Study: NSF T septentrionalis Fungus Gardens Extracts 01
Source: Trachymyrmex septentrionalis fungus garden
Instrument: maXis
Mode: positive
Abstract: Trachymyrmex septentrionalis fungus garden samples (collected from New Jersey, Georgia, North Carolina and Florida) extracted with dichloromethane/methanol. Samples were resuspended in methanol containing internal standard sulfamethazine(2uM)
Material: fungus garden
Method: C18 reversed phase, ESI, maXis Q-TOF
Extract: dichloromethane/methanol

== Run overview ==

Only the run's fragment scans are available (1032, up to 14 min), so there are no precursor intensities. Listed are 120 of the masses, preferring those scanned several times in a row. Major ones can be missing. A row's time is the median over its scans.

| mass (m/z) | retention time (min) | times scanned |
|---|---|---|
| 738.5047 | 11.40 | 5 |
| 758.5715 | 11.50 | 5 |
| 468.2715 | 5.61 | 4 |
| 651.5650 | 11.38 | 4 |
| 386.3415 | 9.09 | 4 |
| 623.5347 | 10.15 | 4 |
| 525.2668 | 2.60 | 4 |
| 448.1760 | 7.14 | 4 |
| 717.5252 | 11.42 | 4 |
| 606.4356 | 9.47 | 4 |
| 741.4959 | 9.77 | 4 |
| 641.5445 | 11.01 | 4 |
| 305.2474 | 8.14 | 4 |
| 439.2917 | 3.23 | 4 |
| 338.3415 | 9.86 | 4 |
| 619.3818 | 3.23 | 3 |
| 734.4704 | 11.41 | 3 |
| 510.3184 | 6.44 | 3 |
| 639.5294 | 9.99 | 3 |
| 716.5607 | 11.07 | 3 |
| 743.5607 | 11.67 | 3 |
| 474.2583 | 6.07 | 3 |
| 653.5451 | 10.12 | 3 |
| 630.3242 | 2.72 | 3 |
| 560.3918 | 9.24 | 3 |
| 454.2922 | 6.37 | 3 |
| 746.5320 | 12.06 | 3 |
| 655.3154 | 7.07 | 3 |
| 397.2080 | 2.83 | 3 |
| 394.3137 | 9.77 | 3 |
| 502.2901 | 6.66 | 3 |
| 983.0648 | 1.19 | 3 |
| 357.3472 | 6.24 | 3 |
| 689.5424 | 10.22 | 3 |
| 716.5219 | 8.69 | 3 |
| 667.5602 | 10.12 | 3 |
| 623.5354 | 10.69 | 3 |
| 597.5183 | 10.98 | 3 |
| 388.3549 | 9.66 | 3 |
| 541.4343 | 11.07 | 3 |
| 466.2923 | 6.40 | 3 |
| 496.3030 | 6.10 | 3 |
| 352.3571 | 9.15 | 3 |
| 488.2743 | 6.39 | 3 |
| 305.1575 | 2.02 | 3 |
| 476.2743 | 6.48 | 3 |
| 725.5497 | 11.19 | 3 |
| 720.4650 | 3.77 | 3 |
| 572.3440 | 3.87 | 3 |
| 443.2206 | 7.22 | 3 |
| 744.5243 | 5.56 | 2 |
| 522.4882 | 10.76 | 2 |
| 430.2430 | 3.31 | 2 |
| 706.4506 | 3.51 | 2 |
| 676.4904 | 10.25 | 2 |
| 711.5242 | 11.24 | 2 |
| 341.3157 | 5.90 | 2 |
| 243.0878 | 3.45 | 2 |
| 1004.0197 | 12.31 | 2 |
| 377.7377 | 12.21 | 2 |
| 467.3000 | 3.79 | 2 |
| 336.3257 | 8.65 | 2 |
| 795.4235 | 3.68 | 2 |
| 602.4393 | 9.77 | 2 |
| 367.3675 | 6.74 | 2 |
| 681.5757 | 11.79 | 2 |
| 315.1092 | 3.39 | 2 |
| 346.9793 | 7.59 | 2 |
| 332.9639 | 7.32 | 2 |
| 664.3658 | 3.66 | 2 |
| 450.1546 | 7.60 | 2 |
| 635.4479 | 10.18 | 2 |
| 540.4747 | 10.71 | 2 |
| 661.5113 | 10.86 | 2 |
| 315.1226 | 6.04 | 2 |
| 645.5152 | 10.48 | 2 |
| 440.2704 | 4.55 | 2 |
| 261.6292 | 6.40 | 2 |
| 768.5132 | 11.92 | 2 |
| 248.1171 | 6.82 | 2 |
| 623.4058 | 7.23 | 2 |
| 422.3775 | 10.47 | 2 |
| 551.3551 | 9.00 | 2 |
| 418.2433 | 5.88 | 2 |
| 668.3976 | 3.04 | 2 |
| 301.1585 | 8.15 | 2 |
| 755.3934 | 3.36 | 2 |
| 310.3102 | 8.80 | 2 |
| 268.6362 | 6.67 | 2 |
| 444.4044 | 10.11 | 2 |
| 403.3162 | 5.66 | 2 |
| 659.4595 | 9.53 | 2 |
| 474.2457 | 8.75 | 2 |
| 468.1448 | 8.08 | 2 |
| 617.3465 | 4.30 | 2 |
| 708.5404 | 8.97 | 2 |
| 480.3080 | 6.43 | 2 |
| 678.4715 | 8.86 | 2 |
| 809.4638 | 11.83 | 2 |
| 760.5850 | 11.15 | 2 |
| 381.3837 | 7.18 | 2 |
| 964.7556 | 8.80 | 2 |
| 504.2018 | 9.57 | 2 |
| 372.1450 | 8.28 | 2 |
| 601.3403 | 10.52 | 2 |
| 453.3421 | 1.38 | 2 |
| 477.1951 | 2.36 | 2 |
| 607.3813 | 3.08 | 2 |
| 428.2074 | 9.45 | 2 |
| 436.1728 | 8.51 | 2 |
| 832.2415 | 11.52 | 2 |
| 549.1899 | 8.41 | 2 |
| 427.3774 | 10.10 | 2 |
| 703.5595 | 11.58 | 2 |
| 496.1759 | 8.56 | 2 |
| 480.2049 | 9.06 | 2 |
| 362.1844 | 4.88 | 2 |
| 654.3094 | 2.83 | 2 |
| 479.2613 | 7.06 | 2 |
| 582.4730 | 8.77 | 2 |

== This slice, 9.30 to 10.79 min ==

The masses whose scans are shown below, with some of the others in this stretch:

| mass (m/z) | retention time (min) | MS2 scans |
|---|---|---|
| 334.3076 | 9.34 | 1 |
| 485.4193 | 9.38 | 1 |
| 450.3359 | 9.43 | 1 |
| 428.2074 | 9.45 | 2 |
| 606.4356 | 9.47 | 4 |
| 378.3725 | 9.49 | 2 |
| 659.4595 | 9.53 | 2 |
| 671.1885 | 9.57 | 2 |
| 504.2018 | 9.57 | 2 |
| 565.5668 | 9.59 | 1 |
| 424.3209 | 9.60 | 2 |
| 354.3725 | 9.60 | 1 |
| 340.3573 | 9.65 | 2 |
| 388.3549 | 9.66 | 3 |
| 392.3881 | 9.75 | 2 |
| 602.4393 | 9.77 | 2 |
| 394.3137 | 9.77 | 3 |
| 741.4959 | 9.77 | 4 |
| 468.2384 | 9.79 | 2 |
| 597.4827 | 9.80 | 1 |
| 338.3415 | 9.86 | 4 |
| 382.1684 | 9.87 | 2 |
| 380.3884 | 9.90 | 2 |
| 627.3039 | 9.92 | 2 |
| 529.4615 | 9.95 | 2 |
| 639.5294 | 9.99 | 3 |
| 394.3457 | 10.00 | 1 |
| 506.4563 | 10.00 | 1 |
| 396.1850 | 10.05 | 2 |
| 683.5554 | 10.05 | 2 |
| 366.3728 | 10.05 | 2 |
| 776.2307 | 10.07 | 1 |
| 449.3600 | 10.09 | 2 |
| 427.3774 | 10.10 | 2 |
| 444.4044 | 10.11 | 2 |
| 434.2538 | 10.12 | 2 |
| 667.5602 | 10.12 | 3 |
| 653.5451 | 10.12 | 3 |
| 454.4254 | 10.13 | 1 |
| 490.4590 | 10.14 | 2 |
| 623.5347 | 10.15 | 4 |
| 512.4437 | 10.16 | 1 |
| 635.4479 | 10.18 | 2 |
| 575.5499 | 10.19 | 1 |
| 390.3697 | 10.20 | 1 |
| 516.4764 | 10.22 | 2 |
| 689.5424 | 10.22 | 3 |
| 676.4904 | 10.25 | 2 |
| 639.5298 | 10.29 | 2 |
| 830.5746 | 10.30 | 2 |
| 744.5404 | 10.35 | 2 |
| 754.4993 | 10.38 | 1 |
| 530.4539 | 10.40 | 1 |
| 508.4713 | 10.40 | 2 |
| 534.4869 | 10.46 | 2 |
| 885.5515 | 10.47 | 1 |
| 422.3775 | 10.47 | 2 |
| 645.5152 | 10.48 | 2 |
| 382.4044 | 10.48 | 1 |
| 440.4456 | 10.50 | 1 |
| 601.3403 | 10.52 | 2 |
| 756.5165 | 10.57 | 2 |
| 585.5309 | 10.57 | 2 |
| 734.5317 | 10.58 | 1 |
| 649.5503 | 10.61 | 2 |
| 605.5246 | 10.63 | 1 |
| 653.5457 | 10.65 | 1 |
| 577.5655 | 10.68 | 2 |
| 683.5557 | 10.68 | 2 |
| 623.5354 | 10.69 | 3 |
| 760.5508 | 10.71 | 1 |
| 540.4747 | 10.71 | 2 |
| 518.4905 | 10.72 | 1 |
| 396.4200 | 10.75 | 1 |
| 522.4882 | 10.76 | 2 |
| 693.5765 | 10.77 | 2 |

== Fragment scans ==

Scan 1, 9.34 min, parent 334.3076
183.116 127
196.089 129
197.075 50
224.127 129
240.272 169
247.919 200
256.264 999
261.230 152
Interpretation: Ion formula probably C20H41NNaO+. Another ion of the same compound would help confirm this. (p = 0.76).
Assigned peaks:
  256.264 C16H34NO+ loss of C4H7Na

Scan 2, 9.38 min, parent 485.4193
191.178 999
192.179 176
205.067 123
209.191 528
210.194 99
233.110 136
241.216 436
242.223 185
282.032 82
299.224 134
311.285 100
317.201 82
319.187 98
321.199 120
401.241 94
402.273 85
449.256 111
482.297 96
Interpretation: Ion formula probably C29H57O5+. A better scan would help confirm this.

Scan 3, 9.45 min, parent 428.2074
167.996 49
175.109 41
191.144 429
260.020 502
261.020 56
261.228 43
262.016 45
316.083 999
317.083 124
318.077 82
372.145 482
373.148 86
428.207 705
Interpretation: Ion C25H34NOS2+, likely [M+H]+ of C25H33NOS2; structure open. (p = 0.96). Likely class: Benzothiazoles.
Assigned peaks:
  260.020 C13H10NOS2+
  316.083 C17H18NOS2+
  372.145 C21H26NOS2+ loss of C4H8
  428.207 precursor

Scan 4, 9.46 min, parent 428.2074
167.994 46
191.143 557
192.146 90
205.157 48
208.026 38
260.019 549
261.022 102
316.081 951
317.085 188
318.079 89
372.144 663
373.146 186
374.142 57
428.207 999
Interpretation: Ion C25H34NOS2+, likely [M+H]+ of C25H33NOS2; structure open. (p = 0.96).
Assigned peaks:
  167.994 C7H6NS2+
  191.143 C13H19O+
  260.019 C13H10NOS2+
  316.081 C17H18NOS2+
  372.144 C21H26NOS2+ loss of C4H8
  428.207 precursor

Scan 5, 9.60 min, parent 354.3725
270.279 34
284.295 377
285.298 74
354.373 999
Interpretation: Ion C23H48NO+, likely [M+H]+ of C23H47NO; structure open. (p = 0.98).
Assigned peaks:
  270.279 C17H36NO+ loss of C6H12
  284.295 C18H38NO+ loss of C5H10
  354.373 precursor

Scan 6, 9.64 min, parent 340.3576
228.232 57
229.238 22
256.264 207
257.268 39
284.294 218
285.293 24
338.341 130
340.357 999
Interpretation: Ion C22H46NO+, likely [M+H]+ of C22H45NO; structure open. (p = 0.97).
Assigned peaks:
  228.232 C14H30NO+
  256.264 C16H34NO+ loss of C6H12
  284.294 C18H38NO+ loss of C4H8
  340.357 precursor

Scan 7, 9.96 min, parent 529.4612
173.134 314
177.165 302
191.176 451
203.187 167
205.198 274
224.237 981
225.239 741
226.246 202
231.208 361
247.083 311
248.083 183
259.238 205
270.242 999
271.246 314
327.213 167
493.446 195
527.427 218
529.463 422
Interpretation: Ion formula probably C35H61O3+. Another ion of the same compound would help confirm this. Some main peaks are unassigned, so the spectrum may be mixed.

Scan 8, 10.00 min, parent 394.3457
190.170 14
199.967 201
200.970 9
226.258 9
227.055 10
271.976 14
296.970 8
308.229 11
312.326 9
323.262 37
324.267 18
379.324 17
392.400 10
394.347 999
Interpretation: Ion formula probably C28H44N+. A better scan would help confirm this.

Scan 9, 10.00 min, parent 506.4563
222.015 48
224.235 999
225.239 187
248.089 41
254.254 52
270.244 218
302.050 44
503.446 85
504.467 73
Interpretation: Ion formula probably C32H60NO3+.

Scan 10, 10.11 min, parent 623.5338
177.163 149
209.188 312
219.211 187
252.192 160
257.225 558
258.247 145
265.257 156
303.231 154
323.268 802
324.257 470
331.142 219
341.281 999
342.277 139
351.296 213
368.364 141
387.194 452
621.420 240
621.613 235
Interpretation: Ion formula C37H71N2O5+; adduct and structure open. A better scan would help confirm this.

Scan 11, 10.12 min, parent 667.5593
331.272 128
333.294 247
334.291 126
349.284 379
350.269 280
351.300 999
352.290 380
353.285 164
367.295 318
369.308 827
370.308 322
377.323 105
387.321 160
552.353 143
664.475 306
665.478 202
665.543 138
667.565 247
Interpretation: Ion formula probably C39H75N2O6+. A better scan would help confirm this.

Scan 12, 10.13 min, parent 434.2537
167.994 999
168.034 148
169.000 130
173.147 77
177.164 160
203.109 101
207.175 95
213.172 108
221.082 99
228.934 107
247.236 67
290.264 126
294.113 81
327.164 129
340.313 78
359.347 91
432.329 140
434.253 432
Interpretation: Ion formula probably C24H36NO6+. A better scan would help confirm this. Some main peaks are unassigned, so the spectrum may be mixed.

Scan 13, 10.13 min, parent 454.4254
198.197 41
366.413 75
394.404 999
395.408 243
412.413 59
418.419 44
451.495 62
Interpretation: Ion formula C28H56NO3+; adduct and structure open. (p = 0.96).
Assigned peaks:
  394.404 C26H52NO+ loss of C2H4O2
  412.413 C26H54NO2+ loss of C2H2O

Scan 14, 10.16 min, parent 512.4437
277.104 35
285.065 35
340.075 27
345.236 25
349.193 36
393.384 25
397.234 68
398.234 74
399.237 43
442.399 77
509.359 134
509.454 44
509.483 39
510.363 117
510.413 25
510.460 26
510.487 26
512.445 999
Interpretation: Ion formula probably C32H59NNaO2+. Another ion of the same compound would help confirm this.

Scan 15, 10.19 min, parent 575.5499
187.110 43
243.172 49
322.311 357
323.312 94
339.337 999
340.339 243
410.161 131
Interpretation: Ranked ion formulas (unconfirmed): C37H71N2O2+ 0.67. Top candidate: [M+H]+ of C37H70N2O2. Under C37H71N2O2+: fragment formulas: 339.337 C21H43N2O+, 322.311 C21H40NO+.

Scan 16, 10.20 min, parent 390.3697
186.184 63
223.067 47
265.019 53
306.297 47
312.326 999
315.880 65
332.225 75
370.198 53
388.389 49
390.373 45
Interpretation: Ion C24H49NNaO+, likely [M+Na]+ of C24H49NO; structure open. (p = 0.91). Likely class: Fatty Acyls. Another ion of the same compound would help confirm this.
Assigned peaks:
  312.326 C20H42NO+ loss of C4H7Na
  390.373 precursor

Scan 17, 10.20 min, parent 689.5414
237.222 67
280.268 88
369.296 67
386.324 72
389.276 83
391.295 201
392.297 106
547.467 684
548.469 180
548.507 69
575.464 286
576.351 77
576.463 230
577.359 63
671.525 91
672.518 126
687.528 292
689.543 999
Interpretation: Ion formula probably C39H74N2NaO6+. Another ion of the same compound would help confirm this. (p = 0.67).
Assigned peaks:
  237.222 C16H29O+
  369.296 C20H42NaO4+
  386.324 C22H44NO4+
  389.276 C21H38N2NaO3+
  548.507 C38H64N2+•
  575.464 C34H64NaO5+
  576.463 C35H62NO5+
  672.518 C39H71NNaO6+ loss of NH3
  689.543 precursor

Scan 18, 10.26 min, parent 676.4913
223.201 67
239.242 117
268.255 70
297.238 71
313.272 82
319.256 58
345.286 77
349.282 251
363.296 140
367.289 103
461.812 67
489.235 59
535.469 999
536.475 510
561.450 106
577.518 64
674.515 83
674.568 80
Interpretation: Lipid: PE 31:1 (C36H70NO8P, [M+H]+).
Assigned peaks:
  313.272 C19H37O3+
  561.450 C35H61O5+

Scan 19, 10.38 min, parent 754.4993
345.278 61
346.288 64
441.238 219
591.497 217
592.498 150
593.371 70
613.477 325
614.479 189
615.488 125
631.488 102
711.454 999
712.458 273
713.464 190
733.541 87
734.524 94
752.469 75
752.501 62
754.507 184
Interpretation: Ion formula probably C39H74NNaO9P+. (p = 0.64). Likely class: Glycerophospholipids.
Assigned peaks:
  345.278 C23H37O2+
  613.477 C37H66NaO5+
  614.479 C38H64NO5+
  615.488 C37H69NaO3P+
  631.488 C37H68NaO6+
  711.454 C37H69NaO9P+ loss of C2H5N

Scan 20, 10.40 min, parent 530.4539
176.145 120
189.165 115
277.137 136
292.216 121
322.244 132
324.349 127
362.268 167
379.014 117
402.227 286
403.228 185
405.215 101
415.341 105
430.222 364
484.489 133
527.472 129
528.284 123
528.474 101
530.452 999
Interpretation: Ion formula probably C32H61NNaO3+. Another ion of the same compound would help confirm this.

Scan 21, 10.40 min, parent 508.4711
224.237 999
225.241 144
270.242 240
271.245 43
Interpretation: Ion formula probably C32H62NO3+. (p = 0.50).
Assigned peaks:
  224.237 C15H30N+
  270.242 C16H32NO2+
Candidates for C32H63NO4 [M+H-H2O]+, with the chance of each:
  0.16 CCCCCCCCCCCCCCCC(=O)NC(C(=O)O)C(O)CCCCCCCCCCCCC (in silico)
  0.84 something else

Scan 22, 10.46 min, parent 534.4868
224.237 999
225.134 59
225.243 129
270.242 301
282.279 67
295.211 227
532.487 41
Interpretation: A weak lead: Cer 32:0;O2, C32H65NO3, [M+Na]+. Another ion of the same compound would help confirm this. (p = 0.67).
Assigned peaks:
  224.237 C15H30N+
  270.242 C16H32NO2+
  282.279 C18H36NO+

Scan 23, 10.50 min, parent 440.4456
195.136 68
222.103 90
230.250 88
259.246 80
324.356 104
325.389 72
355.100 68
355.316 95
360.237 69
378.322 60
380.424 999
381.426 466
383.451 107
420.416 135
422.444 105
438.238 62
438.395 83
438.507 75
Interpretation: Ion formula probably C28H58NO2+. (p = 0.85).
Assigned peaks:
  380.424 C26H54N+ loss of C2H4O2

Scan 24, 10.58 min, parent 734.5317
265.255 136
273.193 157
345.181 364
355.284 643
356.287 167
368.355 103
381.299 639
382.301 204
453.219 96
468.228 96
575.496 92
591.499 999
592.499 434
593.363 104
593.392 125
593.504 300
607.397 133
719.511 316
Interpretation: Ion formula probably C39H77NO9P+. (p = 0.60). Likely class: Glycerophospholipids.
Assigned peaks:
  345.181 C17H30O5P+
  355.284 C21H39O4+
  381.299 C23H41O4+
  591.499 C37H67O5+
  592.499 C37H69O3P+•
  593.504 C37H70O3P+
  607.397 C31H60O9P+

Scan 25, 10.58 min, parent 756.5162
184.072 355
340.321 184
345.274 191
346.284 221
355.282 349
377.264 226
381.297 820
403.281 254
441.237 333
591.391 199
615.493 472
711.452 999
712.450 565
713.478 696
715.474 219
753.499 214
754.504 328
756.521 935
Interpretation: Ion formula probably C41H75NO9P+. A better scan would help confirm this.

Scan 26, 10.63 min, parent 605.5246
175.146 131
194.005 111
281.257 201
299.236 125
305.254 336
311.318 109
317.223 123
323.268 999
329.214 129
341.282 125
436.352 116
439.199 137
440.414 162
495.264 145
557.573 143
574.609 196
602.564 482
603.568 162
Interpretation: Ion formula probably C37H69N2O4+.

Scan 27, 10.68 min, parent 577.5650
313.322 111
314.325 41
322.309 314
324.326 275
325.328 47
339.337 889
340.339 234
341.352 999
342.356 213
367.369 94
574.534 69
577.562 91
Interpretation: Ion C37H73N2O2+, likely [M+H]+ of C37H72N2O2; structure open. (p = 0.76).
Assigned peaks:
  313.322 C19H41N2O+
  322.309 C21H40NO+
  324.326 C21H42NO+
  339.337 C21H43N2O+
  341.352 C21H45N2O+
  367.369 C23H47N2O+
  577.562 precursor
Candidates for C37H72N2O2 [M+H]+, with the chance of each:
  0.21 CCCCCCC=CCCCCCCCC(=O)NCCCCCNC(=O)CCCCCCCCCCCCCCC (in silico)
  0.79 something else

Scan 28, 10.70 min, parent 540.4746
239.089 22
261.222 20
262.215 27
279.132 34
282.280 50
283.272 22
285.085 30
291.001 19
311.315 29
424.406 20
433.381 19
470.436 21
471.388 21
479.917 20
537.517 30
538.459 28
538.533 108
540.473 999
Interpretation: Ion formula probably C34H63NNaO2+. Another ion of the same compound would help confirm this.

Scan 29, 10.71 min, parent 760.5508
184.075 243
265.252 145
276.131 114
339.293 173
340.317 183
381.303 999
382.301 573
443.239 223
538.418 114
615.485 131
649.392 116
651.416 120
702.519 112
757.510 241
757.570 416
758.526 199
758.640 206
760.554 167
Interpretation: Ion formula probably C41H79NO9P+. A better scan would help confirm this. (p = 0.57).
Assigned peaks:
  184.075 C12H10NO+
  265.252 C18H33O+
  339.293 C24H37N+•
  381.303 C26H39NO+•
  443.239 C19H40O9P+
  760.554 precursor

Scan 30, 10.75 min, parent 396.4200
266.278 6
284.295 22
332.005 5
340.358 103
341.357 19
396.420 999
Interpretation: Ion C26H54NO+, likely [M+H]+ of C26H53NO; structure open. (p = 0.95). Likely class: Fatty Acyls.
Assigned peaks:
  284.295 C18H38NO+
  340.358 C22H46NO+ loss of C4H8
  396.420 precursor
Candidates for C26H53NO [M+H]+, with the chance of each:
  0.09 N,N-dibutyloctadecanamide, CCCCCCCCCCCCCCCCCC(=O)N(CCCC)CCCC
  0.03 N,N-bis(2-methylpropyl)octadecanamide, CCCCCCCCCCCCCCCCCC(=O)N(CC(C)C)CC(C)C
  0.88 something else

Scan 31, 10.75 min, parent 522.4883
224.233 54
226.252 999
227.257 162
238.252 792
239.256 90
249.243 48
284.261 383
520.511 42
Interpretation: Ion formula probably C33H64NO3+. A better scan would help confirm this. (p = 0.70).
Assigned peaks:
  226.252 C15H32N+
  238.252 C16H32N+

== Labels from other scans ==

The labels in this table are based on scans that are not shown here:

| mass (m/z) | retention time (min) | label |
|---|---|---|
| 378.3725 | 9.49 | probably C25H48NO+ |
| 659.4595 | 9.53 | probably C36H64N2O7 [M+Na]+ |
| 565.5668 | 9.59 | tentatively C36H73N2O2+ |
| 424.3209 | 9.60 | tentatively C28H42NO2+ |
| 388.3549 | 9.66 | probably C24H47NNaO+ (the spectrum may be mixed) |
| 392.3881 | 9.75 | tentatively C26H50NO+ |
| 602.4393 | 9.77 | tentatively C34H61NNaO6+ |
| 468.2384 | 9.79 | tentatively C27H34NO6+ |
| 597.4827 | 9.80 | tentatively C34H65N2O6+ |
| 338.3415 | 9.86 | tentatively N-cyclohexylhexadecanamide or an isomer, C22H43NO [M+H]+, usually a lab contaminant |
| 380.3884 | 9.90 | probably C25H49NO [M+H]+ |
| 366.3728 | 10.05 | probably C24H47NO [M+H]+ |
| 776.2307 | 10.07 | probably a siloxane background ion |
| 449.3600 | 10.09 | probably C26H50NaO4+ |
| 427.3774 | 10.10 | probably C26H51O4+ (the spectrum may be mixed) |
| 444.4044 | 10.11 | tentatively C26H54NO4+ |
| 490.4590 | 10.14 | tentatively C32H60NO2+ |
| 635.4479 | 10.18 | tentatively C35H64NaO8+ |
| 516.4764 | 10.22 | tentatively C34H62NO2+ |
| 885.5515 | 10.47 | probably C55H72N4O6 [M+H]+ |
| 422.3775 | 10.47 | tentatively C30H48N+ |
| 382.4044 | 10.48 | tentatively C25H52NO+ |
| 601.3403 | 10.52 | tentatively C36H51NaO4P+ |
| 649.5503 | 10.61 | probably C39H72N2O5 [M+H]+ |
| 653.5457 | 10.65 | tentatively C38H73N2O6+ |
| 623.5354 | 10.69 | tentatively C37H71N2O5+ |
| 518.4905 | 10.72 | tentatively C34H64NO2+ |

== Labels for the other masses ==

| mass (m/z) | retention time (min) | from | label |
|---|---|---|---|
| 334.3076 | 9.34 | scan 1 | tentatively C20H41NNaO+ |
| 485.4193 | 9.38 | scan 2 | tentatively C29H57O5+ |
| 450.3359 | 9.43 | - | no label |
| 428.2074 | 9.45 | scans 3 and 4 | probably C25H33NOS2 [M+H]+ |
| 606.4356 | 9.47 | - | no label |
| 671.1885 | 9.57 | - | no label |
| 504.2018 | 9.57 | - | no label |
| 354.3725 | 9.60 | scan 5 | probably C23H47NO [M+H]+ |
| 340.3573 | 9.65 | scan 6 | probably C22H45NO [M+H]+ |
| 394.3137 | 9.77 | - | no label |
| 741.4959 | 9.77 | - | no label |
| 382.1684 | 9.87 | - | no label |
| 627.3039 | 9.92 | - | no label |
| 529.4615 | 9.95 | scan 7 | tentatively C35H61O3+ (the spectrum may be mixed) |
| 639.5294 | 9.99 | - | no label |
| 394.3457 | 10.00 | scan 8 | tentatively C28H44N+ |
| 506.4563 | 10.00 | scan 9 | tentatively C32H60NO3+ |
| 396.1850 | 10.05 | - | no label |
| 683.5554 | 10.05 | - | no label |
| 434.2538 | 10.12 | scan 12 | tentatively C24H36NO6+ (the spectrum may be mixed) |
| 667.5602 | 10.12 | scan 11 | tentatively C39H75N2O6+ |
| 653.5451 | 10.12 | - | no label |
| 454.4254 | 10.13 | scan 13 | C28H56NO3+ |
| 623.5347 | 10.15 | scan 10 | probably C37H71N2O5+ |
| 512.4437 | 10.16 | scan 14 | tentatively C32H59NNaO2+ |
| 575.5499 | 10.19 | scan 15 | no label |
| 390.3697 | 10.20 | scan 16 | probably C24H49NO [M+Na]+ |
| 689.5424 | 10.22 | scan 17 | tentatively C39H74N2NaO6+ |
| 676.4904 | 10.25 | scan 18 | PE 31:1, C36H70NO8P [M+H]+ |
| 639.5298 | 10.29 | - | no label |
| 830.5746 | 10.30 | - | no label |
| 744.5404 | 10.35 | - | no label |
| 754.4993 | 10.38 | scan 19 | tentatively C39H74NNaO9P+ |
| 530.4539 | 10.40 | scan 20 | tentatively C32H61NNaO3+ |
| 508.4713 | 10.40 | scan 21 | tentatively C32H62NO3+ |
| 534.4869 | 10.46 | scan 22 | tentatively Cer 32:0;O2, C32H65NO3 [M+Na]+ |
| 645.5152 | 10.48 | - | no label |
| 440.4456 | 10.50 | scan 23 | tentatively C28H58NO2+ |
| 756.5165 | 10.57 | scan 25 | tentatively C41H75NO9P+ |
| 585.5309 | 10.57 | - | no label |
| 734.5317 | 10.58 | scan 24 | tentatively C39H77NO9P+ |
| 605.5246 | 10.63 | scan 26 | tentatively C37H69N2O4+ |
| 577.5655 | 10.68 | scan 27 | probably C37H72N2O2 [M+H]+ |
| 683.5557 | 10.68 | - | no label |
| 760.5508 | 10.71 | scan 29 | tentatively C41H79NO9P+ |
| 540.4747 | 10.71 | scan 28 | tentatively C34H63NNaO2+ |
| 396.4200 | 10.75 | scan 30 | probably C26H53NO [M+H]+ |
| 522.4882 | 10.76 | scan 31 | tentatively C33H64NO3+ |
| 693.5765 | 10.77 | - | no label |